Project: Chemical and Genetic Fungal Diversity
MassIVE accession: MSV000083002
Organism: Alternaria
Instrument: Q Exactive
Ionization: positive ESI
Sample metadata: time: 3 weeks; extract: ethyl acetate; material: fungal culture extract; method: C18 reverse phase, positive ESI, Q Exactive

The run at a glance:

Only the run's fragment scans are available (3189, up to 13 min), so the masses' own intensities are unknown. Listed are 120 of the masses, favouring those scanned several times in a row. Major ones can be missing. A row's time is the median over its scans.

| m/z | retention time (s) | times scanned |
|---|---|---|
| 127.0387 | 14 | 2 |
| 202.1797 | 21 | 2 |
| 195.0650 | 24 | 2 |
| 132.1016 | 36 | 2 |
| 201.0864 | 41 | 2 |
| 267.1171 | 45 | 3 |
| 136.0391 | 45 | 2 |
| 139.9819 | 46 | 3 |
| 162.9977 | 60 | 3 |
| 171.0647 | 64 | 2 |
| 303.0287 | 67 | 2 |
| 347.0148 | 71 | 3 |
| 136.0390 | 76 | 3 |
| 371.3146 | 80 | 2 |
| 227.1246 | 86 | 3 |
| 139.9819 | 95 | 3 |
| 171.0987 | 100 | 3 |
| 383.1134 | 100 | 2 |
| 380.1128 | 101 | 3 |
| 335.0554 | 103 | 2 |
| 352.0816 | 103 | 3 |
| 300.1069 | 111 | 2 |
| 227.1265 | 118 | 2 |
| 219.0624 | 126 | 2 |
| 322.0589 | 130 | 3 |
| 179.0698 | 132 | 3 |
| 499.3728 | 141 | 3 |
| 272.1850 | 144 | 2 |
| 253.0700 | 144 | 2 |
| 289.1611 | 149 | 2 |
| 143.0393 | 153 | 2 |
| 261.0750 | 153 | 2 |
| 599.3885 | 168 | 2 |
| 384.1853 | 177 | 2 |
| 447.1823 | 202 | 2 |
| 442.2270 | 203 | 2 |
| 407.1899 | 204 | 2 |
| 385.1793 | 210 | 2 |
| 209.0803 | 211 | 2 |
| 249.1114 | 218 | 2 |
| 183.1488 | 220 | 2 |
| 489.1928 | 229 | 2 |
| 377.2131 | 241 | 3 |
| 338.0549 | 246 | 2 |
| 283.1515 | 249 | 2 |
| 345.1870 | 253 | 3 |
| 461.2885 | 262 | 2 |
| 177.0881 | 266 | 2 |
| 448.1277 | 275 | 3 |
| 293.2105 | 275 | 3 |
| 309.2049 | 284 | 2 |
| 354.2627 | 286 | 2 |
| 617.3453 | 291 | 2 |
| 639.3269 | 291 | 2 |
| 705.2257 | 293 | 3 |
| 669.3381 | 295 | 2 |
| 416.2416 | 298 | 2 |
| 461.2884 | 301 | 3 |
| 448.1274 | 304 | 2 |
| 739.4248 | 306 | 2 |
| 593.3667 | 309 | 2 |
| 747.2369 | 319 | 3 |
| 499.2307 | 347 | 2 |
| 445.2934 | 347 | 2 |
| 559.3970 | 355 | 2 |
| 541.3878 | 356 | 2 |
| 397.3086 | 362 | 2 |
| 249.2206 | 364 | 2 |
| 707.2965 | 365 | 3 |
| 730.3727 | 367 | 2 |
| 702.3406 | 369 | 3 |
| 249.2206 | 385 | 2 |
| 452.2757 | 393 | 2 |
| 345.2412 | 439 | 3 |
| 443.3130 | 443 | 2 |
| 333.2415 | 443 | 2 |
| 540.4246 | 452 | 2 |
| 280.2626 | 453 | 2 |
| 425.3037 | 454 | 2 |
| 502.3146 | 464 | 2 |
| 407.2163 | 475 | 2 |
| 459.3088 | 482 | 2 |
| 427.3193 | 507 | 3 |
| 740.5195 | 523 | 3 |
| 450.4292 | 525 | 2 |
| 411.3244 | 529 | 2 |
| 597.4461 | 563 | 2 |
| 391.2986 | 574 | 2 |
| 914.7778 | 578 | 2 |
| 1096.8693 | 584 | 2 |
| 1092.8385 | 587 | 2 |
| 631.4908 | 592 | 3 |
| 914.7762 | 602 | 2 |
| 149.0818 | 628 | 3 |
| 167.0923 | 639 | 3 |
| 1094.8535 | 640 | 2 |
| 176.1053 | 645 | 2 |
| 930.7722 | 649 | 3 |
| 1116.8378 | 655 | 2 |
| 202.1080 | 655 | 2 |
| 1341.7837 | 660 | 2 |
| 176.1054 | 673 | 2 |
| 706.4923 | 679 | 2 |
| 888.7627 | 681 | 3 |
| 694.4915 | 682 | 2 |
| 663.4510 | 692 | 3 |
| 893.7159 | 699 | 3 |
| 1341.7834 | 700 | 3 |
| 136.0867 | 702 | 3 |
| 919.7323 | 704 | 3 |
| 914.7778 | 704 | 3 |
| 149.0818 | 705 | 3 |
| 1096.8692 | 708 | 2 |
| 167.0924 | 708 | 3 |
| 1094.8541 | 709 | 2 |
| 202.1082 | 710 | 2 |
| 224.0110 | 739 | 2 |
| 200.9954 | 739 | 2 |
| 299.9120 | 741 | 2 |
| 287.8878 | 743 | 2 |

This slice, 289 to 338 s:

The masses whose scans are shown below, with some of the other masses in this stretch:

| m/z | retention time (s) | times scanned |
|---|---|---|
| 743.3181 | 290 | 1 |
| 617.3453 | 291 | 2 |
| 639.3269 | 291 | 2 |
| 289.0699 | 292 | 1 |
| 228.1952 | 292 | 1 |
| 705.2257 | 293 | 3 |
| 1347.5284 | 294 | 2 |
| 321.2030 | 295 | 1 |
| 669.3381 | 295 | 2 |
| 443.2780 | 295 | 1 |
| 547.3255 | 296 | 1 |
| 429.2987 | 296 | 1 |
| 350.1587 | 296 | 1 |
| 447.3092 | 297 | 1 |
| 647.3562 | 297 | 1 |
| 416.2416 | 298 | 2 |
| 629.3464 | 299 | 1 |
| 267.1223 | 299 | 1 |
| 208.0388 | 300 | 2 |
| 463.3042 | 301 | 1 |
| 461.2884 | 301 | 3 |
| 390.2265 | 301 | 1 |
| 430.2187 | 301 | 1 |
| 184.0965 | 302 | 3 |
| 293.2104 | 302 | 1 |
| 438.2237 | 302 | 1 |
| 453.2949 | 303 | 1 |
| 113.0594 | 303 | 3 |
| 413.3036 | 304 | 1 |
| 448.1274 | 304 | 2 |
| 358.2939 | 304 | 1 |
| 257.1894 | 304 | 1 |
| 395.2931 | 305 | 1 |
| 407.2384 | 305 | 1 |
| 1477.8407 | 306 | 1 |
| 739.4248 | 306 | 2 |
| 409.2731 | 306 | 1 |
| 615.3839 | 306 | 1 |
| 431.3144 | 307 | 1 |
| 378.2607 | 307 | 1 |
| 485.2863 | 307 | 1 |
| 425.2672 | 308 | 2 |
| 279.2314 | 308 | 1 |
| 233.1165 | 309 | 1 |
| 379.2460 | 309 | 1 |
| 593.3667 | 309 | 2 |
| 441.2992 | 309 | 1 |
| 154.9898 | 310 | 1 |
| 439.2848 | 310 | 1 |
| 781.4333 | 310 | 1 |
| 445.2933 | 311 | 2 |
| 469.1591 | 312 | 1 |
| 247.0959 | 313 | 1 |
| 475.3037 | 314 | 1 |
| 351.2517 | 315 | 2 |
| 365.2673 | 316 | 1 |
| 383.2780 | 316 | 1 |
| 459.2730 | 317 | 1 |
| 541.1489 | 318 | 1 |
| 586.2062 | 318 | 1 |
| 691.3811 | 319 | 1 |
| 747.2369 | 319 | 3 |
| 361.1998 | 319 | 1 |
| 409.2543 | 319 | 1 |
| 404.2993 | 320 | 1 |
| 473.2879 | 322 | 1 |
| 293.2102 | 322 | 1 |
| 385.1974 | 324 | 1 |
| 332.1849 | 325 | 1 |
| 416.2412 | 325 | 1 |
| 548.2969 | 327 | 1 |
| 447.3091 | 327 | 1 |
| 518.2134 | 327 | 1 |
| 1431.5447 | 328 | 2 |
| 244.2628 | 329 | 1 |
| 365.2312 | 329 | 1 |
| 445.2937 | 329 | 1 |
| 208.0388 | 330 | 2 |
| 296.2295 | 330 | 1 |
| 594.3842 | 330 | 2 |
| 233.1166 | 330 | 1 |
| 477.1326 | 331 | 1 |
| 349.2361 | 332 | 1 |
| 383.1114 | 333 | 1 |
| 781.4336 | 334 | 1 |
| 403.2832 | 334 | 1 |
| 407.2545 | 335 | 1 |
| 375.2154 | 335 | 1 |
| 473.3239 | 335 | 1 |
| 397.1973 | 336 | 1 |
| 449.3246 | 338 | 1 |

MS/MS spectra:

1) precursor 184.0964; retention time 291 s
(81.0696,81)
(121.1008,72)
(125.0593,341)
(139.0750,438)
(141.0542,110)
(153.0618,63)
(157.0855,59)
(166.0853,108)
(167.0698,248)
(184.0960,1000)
Ion C9H14NO3+, likely [M+H]+ of C9H13NO3; structure open. (p = 0.92).
Peak assignments:
  81.0696: C6H9+
  125.0593: C7H9O2+
  139.0750: C8H11O2+
  141.0542: C7H9O3+
  157.0855: C8H13O3+
  166.0853: C9H12NO2+
  167.0698: C9H11O3+
  184.0960: C9H14NO3+ precursor
Ranked candidates for C9H13NO3 [M+H]+:
  3-Aipta, CC(=O)C1=C(O)C(C(C)C)NC1=O 20%
  something else 80%

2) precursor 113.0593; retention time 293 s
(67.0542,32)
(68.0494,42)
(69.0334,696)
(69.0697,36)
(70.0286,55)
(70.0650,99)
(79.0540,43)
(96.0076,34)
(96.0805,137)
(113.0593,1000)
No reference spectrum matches. No confident formula. Low-mass fragments fit 79.0540 C6H7+, 70.0286 C3H4NO+, 69.0697 C5H9+, 69.0334 C4H5O+, 68.0494 C4H6N+.

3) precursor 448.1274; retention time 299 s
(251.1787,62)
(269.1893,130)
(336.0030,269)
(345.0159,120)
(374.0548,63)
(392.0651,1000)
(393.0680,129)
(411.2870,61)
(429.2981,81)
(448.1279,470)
Likely metal adduct ion. (p = 0.50)

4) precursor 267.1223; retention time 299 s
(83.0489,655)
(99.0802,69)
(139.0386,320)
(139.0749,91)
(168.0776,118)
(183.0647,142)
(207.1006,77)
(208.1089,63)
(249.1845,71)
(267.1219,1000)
Ion C14H19O5+, likely [M+H]+ of C14H18O5; structure open. (p = 0.87).
Peak assignments:
  83.0489: C5H7O+
  99.0802: C6H11O+
  139.0386: C7H7O3+
  139.0749: C8H11O2+
  168.0776: C9H12O3+•
  183.0647: C9H11O4+
  207.1006: C12H15O3+
  267.1219: C14H19O5+ precursor

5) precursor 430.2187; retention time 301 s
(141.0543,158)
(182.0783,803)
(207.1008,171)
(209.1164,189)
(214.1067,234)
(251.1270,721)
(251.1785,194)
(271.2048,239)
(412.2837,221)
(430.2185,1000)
[M+Na]+ of C22H33NO6; a weak lead is Berkedrimane B, CC(=O)NC(C(=O)OC1CCC(C)(C)C2CC=C3C(=O)OCC3(O)C12C)C(C)C or something close to it. (p = 0.52).
Peak assignments:
  141.0543: C7H9O3+
  182.0783: C7H13NNaO3+
  207.1008: C12H15O3+
  209.1164: C12H17O3+
  214.1067: C10H16NO4+
  251.1270: C14H19O4+
  251.1785: C19H23+
  271.2048: C19H27O+
  430.2185: C22H33NNaO6+ precursor
Ranked candidates for C22H33NO6 [M+Na]+:
  Berkedrimane B, CC(=O)NC(C(=O)OC1CCC(C)(C)C2CC=C3C(=O)OCC3(O)C12C)C(C)C 19%
  Minioluteumide E, CC(=O)NC(C(=O)OC1CC2C(C)(C)CCC(O)C2(C)C2=C1C(=O)OC2)C(C)C 4%
  Minioluteumide D, CC(=O)NC(C(=O)OC1CCC(C)(C)C2CC(O)C3=C(COC3=O)C12C)C(C)C 3%
  something else 74%

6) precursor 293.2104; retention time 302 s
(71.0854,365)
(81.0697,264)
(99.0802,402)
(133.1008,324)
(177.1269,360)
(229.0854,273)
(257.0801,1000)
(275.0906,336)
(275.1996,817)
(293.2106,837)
Ion formula C18H29O3+; adduct and structure open. (p = 1.00).
Peak assignments:
  71.0854: C5H11+
  81.0697: C6H9+
  99.0802: C6H11O+
  133.1008: C10H13+
  177.1269: C12H17O+
  275.1996: C18H27O2+
  293.2106: C18H29O3+ precursor

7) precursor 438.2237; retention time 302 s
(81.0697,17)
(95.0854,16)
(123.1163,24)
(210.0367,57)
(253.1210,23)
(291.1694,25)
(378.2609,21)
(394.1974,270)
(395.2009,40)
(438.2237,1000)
Ion C24H33NNaO5+, likely [M+Na]+ of C24H33NO5; structure open. (p = 0.78).
Peak assignments:
  81.0697: C6H9+
  95.0854: C7H11+
  123.1163: C9H15+
  210.0367: C7H9NNaO5+
  253.1210: C17H17O2+
  394.1974: C22H29NNaO4+
  438.2237: C24H33NNaO5+ precursor

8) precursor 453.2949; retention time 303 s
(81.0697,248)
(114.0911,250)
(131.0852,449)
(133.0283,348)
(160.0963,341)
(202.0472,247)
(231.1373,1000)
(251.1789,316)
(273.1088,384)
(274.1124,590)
Ion formula probably C24H41N2O6+. (p = 0.89).
Peak assignments:
  81.0697: C6H9+
  114.0911: C6H12NO+
  131.0852: C10H11+
  133.0283: C8H5O2+
  160.0963: C7H14NO3+
  202.0472: C8H10O6+•
  231.1373: C15H19O2+

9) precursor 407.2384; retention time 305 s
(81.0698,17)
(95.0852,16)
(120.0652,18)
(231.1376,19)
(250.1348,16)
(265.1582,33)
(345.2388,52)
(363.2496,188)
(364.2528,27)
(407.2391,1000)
Ion C21H36NaO6+, likely [M+Na]+ of C21H36O6; structure open. A better scan would help confirm this. (p = 0.76).
Peak assignments:
  81.0698: C6H9+
  95.0852: C7H11+
  265.1582: C19H21O+
  345.2388: C20H34NaO3+
  363.2496: C20H36NaO4+
  407.2391: C21H36NaO6+ precursor

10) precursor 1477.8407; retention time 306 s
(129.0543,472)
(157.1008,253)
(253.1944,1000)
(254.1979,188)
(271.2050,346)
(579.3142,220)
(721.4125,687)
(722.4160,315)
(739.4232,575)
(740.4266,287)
Ion formula probably C78H125O26+. Much of the strong signal is not assigned to this ion.

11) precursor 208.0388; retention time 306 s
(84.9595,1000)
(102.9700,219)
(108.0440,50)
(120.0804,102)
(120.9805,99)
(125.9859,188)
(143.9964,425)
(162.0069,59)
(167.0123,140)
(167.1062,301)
Reads as calcium adduct ion (CaC7H10N3O2+). (p = 0.53)

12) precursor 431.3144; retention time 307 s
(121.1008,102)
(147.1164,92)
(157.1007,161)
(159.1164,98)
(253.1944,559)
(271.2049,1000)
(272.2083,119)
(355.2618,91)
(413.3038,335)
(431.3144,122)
Ion formula C27H43O4+; adduct and structure open. (p = 1.00). Likely class: Steroids and steroid derivatives.
Peak assignments:
  121.1008: C9H13+
  147.1164: C11H15+
  157.1007: C12H13+
  159.1164: C12H15+
  253.1944: C19H25+
  271.2049: C19H27O+
  355.2618: C24H35O2+
  413.3038: C27H41O3+
  431.3144: C27H43O4+ precursor

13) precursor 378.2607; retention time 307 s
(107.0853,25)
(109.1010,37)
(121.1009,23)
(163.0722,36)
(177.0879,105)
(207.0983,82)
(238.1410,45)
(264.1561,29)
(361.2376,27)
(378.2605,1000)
Ion C20H37NNaO4+, likely [M+Na]+ of C20H37NO4; structure open. Another ion of the same compound would help confirm this. (p = 0.74).
Peak assignments:
  107.0853: C8H11+
  109.1010: C8H13+
  121.1009: C9H13+
  163.0722: C8H12NaO2+
  177.0879: C9H14NaO2+
  207.0983: C10H16NaO3+
  238.1410: C11H21NNaO3+
  264.1561: C13H23NNaO3+
  378.2605: C20H37NNaO4+ precursor

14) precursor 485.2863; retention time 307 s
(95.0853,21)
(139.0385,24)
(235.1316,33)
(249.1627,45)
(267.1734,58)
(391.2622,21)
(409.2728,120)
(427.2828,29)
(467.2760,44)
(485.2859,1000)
Ion C27H42NaO6+, likely [M+Na]+ of C27H42O6; structure open. (p = 0.96).
Peak assignments:
  95.0853: C7H11+
  139.0385: C7H7O3+
  235.1316: C14H19O3+
  249.1627: C19H21+
  267.1734: C19H23O+
  391.2622: C27H35O2+
  409.2728: C27H37O3+
  427.2828: C27H39O4+
  467.2760: C27H40NaO5+
  485.2859: C27H42NaO6+ precursor

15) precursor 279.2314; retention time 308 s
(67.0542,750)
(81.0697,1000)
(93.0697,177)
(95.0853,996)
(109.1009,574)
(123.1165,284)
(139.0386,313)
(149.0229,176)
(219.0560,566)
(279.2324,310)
Ion formula C18H31O2+; adduct and structure open. (p = 1.00). Likely class: Fatty Acyls.
Peak assignments:
  67.0542: C5H7+
  81.0697: C6H9+
  93.0697: C7H9+
  95.0853: C7H11+
  109.1009: C8H13+
  123.1165: C9H15+
  279.2324: C18H31O2+ precursor

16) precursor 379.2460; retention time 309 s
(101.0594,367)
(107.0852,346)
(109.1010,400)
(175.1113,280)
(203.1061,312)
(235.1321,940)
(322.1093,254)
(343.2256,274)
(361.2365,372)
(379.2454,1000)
Ion formula probably C22H35O5+. (p = 0.89).
Peak assignments:
  101.0594: C5H9O2+
  107.0852: C8H11+
  109.1010: C8H13+
  175.1113: C12H15O+
  203.1061: C13H15O2+
  235.1321: C14H19O3+
  343.2256: C22H31O3+
  361.2365: C22H33O4+
  379.2454: C22H35O5+ precursor

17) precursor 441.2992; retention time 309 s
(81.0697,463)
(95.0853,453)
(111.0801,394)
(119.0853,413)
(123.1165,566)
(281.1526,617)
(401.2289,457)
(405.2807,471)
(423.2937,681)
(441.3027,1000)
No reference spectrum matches. No confident formula. Low-mass fragments fit 123.1165 C9H15+, 119.0853 C9H11+, 111.0801 C7H11O+, 95.0853 C7H11+, 81.0697 C6H9+.

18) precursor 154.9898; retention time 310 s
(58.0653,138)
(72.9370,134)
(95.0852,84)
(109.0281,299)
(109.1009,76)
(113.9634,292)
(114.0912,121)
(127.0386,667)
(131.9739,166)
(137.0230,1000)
Reads as iron adduct ion (FeC4H7N2O+). A better scan would help confirm this. (p = 0.91)

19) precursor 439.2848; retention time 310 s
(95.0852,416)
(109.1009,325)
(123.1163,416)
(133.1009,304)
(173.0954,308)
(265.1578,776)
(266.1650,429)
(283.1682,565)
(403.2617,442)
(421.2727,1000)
Ion formula probably C28H39O4+. A better scan would help confirm this. (p = 0.78).
Peak assignments:
  95.0852: C7H11+
  109.1009: C8H13+
  123.1163: C9H15+
  133.1009: C10H13+
  173.0954: C12H13O+
  265.1578: C19H21O+
  266.1650: C19H22O+•
  283.1682: C19H23O2+
  403.2617: C28H35O2+
  421.2727: C28H37O3+

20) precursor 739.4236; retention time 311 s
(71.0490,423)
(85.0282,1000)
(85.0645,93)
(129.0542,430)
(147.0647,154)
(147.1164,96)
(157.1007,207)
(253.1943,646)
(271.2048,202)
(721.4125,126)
[M+H]+ of C39H62O13; a weak lead is CC1OC(OC2C(OC3CCC4(C)C(=CCC5C4CCC4(C)C5CC5OC6(CCC(CO)CO6)C(C)C54)C3)OC(CO)C(O)C2O)C(O)C(O)C1O or something close to it. (p = 0.52). Likely class: Steroids and steroid derivatives.
Peak assignments:
  71.0490: C4H7O+
  85.0282: C4H5O2+
  85.0645: C5H9O+
  129.0542: C6H9O3+
  147.0647: C6H11O4+
  147.1164: C11H15+
  157.1007: C12H13+
  253.1943: C19H25+
  271.2048: C19H27O+
  721.4125: C39H61O12+

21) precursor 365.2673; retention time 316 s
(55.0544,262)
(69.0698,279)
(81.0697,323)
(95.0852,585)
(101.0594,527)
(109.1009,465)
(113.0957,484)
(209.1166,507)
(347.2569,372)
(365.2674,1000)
Ion formula C22H37O4+; adduct and structure open. (p = 0.99).
Peak assignments:
  55.0544: C4H7+
  69.0698: C5H9+
  81.0697: C6H9+
  95.0852: C7H11+
  101.0594: C5H9O2+
  109.1009: C8H13+
  113.0957: C7H13O+
  209.1166: C12H17O3+
  347.2569: C22H35O3+
  365.2674: C22H37O4+ precursor

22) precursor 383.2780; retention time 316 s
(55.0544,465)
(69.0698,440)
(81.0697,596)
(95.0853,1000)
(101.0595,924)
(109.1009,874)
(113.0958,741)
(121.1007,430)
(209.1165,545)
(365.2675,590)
Ion formula C22H39O5+; adduct and structure open. (p = 1.00).
Peak assignments:
  55.0544: C4H7+
  69.0698: C5H9+
  81.0697: C6H9+
  95.0853: C7H11+
  101.0595: C5H9O2+
  109.1009: C8H13+
  113.0958: C7H13O+
  121.1007: C9H13+
  209.1165: C12H17O3+
  365.2675: C22H37O4+

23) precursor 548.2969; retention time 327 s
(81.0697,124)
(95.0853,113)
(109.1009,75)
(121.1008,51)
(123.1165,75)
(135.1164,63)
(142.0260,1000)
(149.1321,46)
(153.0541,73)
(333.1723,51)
[M+H]+ of C26H46NO9P; best candidate, uncertain: AKML D, CC1CCCC=CCCCCCCCCC(O)C(O)C2OC2C(OP(=O)(O)OCCN)CC=CC(=O)O1. (p = 0.67).
Peak assignments:
  81.0697: C6H9+
  95.0853: C7H11+
  109.1009: C8H13+
  121.1008: C9H13+
  123.1165: C9H15+
  135.1164: C10H15+
  142.0260: C2H9NO4P+
  149.1321: C11H17+
  153.0541: C8H9O3+
Ranked candidates for C26H46NO9P [M+H]+:
  AKML D, CC1CCCC=CCCCCCCCCC(O)C(O)C2OC2C(OP(=O)(O)OCCN)CC=CC(=O)O1 67%
  something else 33%

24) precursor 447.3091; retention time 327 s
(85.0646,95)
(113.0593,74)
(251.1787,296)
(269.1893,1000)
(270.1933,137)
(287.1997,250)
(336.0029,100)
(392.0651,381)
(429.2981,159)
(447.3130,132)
Ion C27H43O5+, likely [M+H]+ of C27H42O5; structure open. (p = 0.84).
Peak assignments:
  85.0646: C5H9O+
  113.0593: C6H9O2+
  269.1893: C19H25O+
  287.1997: C19H27O2+
  429.2981: C27H41O4+
  447.3130: C27H43O5+ precursor

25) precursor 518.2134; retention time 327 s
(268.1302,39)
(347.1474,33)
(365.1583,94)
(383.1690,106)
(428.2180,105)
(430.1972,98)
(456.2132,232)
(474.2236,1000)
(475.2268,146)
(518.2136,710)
Ion C28H33NNaO7+, likely [M+Na]+ of C28H33NO7; structure open. (p = 0.98).
Peak assignments:
  365.1583: C19H25O7+
  383.1690: C20H26NNaO5+•
  428.2180: C26H31NNaO3+
  430.1972: C25H29NNaO4+
  456.2132: C27H31NNaO4+
  474.2236: C27H33NNaO5+
  518.2136: C28H33NNaO7+ precursor

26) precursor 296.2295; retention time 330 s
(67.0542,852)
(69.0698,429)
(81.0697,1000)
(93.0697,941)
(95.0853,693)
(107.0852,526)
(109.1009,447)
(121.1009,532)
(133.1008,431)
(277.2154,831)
Ion C18H31O3+, likely [M+H]+ of C18H30O3; structure open. The selected precursor is its M+1 isotope peak. (p = 0.81)

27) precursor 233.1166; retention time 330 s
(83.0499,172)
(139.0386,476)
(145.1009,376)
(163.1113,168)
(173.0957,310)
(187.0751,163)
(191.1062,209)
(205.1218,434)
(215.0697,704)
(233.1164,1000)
Ion C14H17O3+, likely [M+H]+ of C14H16O3; structure open. (p = 0.76). Likely class: Pyrans.
Peak assignments:
  83.0499: C5H7O+
  139.0386: C7H7O3+
  145.1009: C11H13+
  163.1113: C11H15O+
  173.0957: C12H13O+
  187.0751: C12H11O2+
  191.1062: C12H15O2+
  205.1218: C13H17O2+
  233.1164: C14H17O3+ precursor
Ranked candidates for C14H16O3 [M+H]+:
  CC=CC=CC=Cc1cc(OC)c(C)c(=O)o1 (in silico) 8%
  Citreoviripyrone B, CC=CC=CC=Cc1oc(=O)cc(OC)c1C 7%
  something else 85%

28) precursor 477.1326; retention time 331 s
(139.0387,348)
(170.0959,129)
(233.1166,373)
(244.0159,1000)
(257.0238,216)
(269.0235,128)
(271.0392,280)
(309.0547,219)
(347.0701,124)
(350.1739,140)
Reads as calcium adduct ion (CaC18H31NO9S+). (p = 0.53)

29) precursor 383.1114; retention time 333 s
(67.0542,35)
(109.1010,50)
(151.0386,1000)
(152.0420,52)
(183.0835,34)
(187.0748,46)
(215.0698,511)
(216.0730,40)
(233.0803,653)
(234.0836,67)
[M+H]+ of C21H18O7; best candidate, uncertain: mitorubrin, CC=CC1=CC2=CC(=O)C(C)(OC(=O)c3c(C)cc(O)cc3O)C(=O)C2=CO1. (p = 0.55).
Peak assignments:
  151.0386: C8H7O3+
  187.0748: C12H11O2+
  215.0698: C13H11O3+
  233.0803: C13H13O4+
Ranked candidates:
  mitorubrin, CC=CC1=CC2=CC(=O)C(C)(OC(=O)c3c(C)cc(O)cc3O)C(=O)C2=CO1 as [M+H]+ 55%
  Purpurquinone C, CC=CC1=CC2=CC(=O)C(C)(OC(=O)c3c(C)cc(O)cc3O)C(=O)C2(O)CO1 as [M+H-H2O]+ 3%
  Talaraculone F, Cc1cc(O)cc(O)c1C(=O)OC1C2=COC(C=CCO)=CC2=CC(=O)C1(C)O as [M+H-H2O]+ 3%
  something else 39%

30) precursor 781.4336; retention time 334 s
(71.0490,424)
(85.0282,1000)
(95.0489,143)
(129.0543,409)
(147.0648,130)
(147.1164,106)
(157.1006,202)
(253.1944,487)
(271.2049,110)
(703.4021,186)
Ion C41H65O14+, likely [M+H]+ of C41H64O14; structure open. (p = 0.78). Likely class: Steroids and steroid derivatives.
Peak assignments:
  71.0490: C4H7O+
  85.0282: C4H5O2+
  95.0489: C6H7O+
  129.0543: C6H9O3+
  147.0648: C6H11O4+
  147.1164: C11H15+
  157.1006: C12H13+
  253.1944: C19H25+
  271.2049: C19H27O+
  703.4021: C39H59O11+

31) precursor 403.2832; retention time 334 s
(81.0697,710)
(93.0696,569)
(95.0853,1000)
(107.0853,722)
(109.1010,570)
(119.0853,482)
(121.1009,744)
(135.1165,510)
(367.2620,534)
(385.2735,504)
[M+H]+ of C25H38O4; best candidate, uncertain: terpestacin, CC1=CCC2(C)C(=O)C(O)=C(C(C)CO)C2CC=C(C)C(O)CCC(C)=CCC1. (p = 0.51).
Peak assignments:
  81.0697: C6H9+
  93.0696: C7H9+
  95.0853: C7H11+
  107.0853: C8H11+
  109.1010: C8H13+
  119.0853: C9H11+
  121.1009: C9H13+
  135.1165: C10H15+
  367.2620: C25H35O2+
  385.2735: C25H37O3+
Ranked candidates for C25H38O4 [M+H]+:
  terpestacin, CC1=CCC2(C)C(=O)C(O)=C(C(C)CO)C2CC=C(C)C(O)CCC(C)=CCC1 51%
  something else 49%

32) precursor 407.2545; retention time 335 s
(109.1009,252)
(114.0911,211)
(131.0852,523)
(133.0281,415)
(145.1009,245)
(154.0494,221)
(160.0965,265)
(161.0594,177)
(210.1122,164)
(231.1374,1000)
[M+NH4]+ of C22H31NO5; best candidate, uncertain: Purpuride D, CC(=O)NC(C(=O)OC1CCC(C)(C)C2C=CC3=C(COC3=O)C12C)C(C)C. (p = 0.64).
Peak assignments:
  109.1009: C8H13+
  114.0911: C6H12NO+
  131.0852: C10H11+
  133.0281: C8H5O2+
  145.1009: C11H13+
  154.0494: C7H8NO3+
  160.0965: C7H14NO3+
  161.0594: C10H9O2+
  210.1122: C11H16NO3+
  231.1374: C15H19O2+
Ranked candidates for C22H31NO5 [M+NH4]+:
  Purpuride D, CC(=O)NC(C(=O)OC1CCC(C)(C)C2C=CC3=C(COC3=O)C12C)C(C)C 64%
  something else 36%

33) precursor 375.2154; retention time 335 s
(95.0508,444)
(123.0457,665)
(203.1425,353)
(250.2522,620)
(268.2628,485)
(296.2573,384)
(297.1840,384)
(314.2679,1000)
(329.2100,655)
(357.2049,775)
Ion C22H31O5+, likely [M+H]+ of C22H30O5; structure open. Much of the strong signal is not assigned to this ion.

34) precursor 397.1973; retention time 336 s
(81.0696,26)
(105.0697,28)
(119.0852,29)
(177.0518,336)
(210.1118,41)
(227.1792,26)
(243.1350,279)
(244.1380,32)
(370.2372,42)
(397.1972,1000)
Elutes with scan 33, and the two masses fit one molecule, C22H30O5, as [M+H]+ there and [M+Na]+ here. So this ion is probably C22H30NaO5+.
Peak assignments:
  81.0696: C6H9+
  105.0697: C8H9+
  119.0852: C9H11+
  177.0518: C8H10NaO3+
  227.1792: C17H23+
  243.1350: C14H20NaO2+
  397.1972: C22H30NaO5+ precursor

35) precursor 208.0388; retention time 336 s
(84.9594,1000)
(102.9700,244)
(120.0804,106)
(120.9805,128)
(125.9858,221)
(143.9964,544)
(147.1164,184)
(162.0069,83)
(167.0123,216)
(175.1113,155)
Reads as calcium adduct ion (CaC7H10N3O2+). (p = 0.63)

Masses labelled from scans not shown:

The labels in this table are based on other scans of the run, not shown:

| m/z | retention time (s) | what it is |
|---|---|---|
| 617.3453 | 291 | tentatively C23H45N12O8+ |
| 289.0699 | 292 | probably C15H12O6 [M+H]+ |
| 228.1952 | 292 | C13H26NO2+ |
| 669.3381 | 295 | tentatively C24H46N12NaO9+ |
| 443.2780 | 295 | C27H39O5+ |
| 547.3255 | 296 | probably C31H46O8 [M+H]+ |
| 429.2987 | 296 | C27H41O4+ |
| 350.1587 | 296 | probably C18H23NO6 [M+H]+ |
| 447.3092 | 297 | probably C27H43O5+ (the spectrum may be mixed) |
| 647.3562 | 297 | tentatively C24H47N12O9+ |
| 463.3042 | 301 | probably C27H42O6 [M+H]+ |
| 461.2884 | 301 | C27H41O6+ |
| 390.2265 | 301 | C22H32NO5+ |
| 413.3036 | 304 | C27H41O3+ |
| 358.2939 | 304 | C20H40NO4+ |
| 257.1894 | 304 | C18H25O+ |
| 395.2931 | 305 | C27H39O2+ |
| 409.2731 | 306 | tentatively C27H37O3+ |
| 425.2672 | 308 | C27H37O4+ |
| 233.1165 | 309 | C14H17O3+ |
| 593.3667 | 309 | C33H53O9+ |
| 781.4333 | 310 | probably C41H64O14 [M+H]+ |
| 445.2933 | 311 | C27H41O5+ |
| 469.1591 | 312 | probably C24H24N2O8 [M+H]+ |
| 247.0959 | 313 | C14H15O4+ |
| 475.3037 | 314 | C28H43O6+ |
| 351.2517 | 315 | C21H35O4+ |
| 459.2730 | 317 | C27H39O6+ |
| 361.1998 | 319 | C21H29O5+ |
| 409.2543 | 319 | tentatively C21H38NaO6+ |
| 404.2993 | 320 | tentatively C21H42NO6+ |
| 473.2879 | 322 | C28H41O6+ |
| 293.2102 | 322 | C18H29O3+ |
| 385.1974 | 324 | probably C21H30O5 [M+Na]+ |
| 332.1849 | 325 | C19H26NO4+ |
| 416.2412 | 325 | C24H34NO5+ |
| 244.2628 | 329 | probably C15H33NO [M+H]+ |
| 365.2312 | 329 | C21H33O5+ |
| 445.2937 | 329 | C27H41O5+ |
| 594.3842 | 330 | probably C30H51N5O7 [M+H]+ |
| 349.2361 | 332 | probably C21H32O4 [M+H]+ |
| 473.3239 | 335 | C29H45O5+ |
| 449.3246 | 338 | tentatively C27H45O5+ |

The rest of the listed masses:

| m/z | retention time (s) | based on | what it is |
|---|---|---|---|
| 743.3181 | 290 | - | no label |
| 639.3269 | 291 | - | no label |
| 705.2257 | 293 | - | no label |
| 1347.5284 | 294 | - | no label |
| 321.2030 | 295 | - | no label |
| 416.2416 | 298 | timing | probably [M+H]+ of the molecule that gives 438.2237 (C24H33NO5) |
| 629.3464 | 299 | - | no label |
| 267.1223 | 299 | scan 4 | probably C14H18O5 [M+H]+ |
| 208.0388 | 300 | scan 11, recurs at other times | probably a calcium adduct ion (perhaps background, or a peak's tail) |
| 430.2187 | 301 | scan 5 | tentatively Berkedrimane B or an isomer, C22H33NO6 [M+Na]+ |
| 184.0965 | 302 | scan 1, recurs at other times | probably C9H13NO3 [M+H]+ (perhaps background, or a peak's tail) |
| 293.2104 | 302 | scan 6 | C18H29O3+ |
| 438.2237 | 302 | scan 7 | probably C24H33NO5 [M+Na]+ |
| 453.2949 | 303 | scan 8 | tentatively C24H41N2O6+ |
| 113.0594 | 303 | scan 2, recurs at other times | no label (perhaps background, or a peak's tail) |
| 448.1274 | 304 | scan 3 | probably a metal adduct ion |
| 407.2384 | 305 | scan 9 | probably C21H36O6 [M+Na]+ |
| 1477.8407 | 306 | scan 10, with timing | probably [2M+H]+ of the molecule that gives 739.4248 (C39H62O13) |
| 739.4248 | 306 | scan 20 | tentatively CC1OC(OC2C(OC3CCC4(C)C(=CCC5C4CCC4(C)C5CC5OC6(CCC(CO)CO6)C(C)C54)C3)OC(CO)C(O)C2O)C(O)C(O)C1O or an isomer, C39H62O13 [M+H]+ |
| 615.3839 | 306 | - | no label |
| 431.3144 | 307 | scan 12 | C27H43O4+ |
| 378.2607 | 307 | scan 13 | probably C20H37NO4 [M+Na]+ |
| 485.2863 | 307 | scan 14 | probably C27H42O6 [M+Na]+ |
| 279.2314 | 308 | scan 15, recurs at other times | C18H31O2+ (perhaps background, or a peak's tail) |
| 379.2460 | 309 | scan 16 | tentatively C22H35O5+ |
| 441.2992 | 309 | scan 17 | no label |
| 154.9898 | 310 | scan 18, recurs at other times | probably an iron adduct ion (perhaps background, or a peak's tail) |
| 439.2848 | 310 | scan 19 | tentatively C28H39O4+ |
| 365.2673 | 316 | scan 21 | C22H37O4+ |
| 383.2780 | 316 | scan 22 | C22H39O5+ |
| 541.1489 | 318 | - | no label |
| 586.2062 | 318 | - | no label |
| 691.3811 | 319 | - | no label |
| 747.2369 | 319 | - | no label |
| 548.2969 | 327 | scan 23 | tentatively AKML D, C26H46NO9P [M+H]+ |
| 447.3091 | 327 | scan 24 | probably C27H42O5 [M+H]+ |
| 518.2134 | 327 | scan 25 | probably C28H33NO7 [M+Na]+ |
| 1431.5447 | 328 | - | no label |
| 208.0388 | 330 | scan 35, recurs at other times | probably a calcium adduct ion (perhaps background, or a peak's tail) |
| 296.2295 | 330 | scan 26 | perhaps an isotope peak of C18H31O3+ |
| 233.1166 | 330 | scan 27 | probably C14H16O3 [M+H]+ |
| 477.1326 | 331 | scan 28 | probably a calcium adduct ion |
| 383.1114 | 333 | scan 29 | tentatively mitorubrin, C21H18O7 [M+H]+ |
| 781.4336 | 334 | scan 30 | probably C41H64O14 [M+H]+ |
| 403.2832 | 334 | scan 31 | tentatively terpestacin, C25H38O4 [M+H]+ |
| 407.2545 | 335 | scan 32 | tentatively Purpuride D, C22H31NO5 [M+NH4]+ |
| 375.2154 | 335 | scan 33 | probably C22H30O5 [M+H]+ (the spectrum may be mixed) |
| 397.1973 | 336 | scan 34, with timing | probably [M+Na]+ of the molecule that gives 375.2154 (C22H30O5) |

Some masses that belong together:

- At 302 s, 2 masses probably come from one molecule, C24H33NO5: 438.2237 [M+Na]+ and 416.2416 [M+H]+.
- At 306 s, 2 masses probably come from one molecule, tentatively CC1OC(OC2C(OC3CCC4(C)C(=CCC5C4CCC4(C)C5CC5OC6(CCC(CO)CO6)C(C)C54)C3)OC(CO)C(O)C2O)C(O)C(O)C1O or an isomer (C39H62O13): 739.4248 [M+H]+ and 1477.8407 [2M+H]+.
- At 335 s, 2 masses probably come from one molecule, C22H30O5: 375.2154 [M+H]+ and 397.1973 [M+Na]+.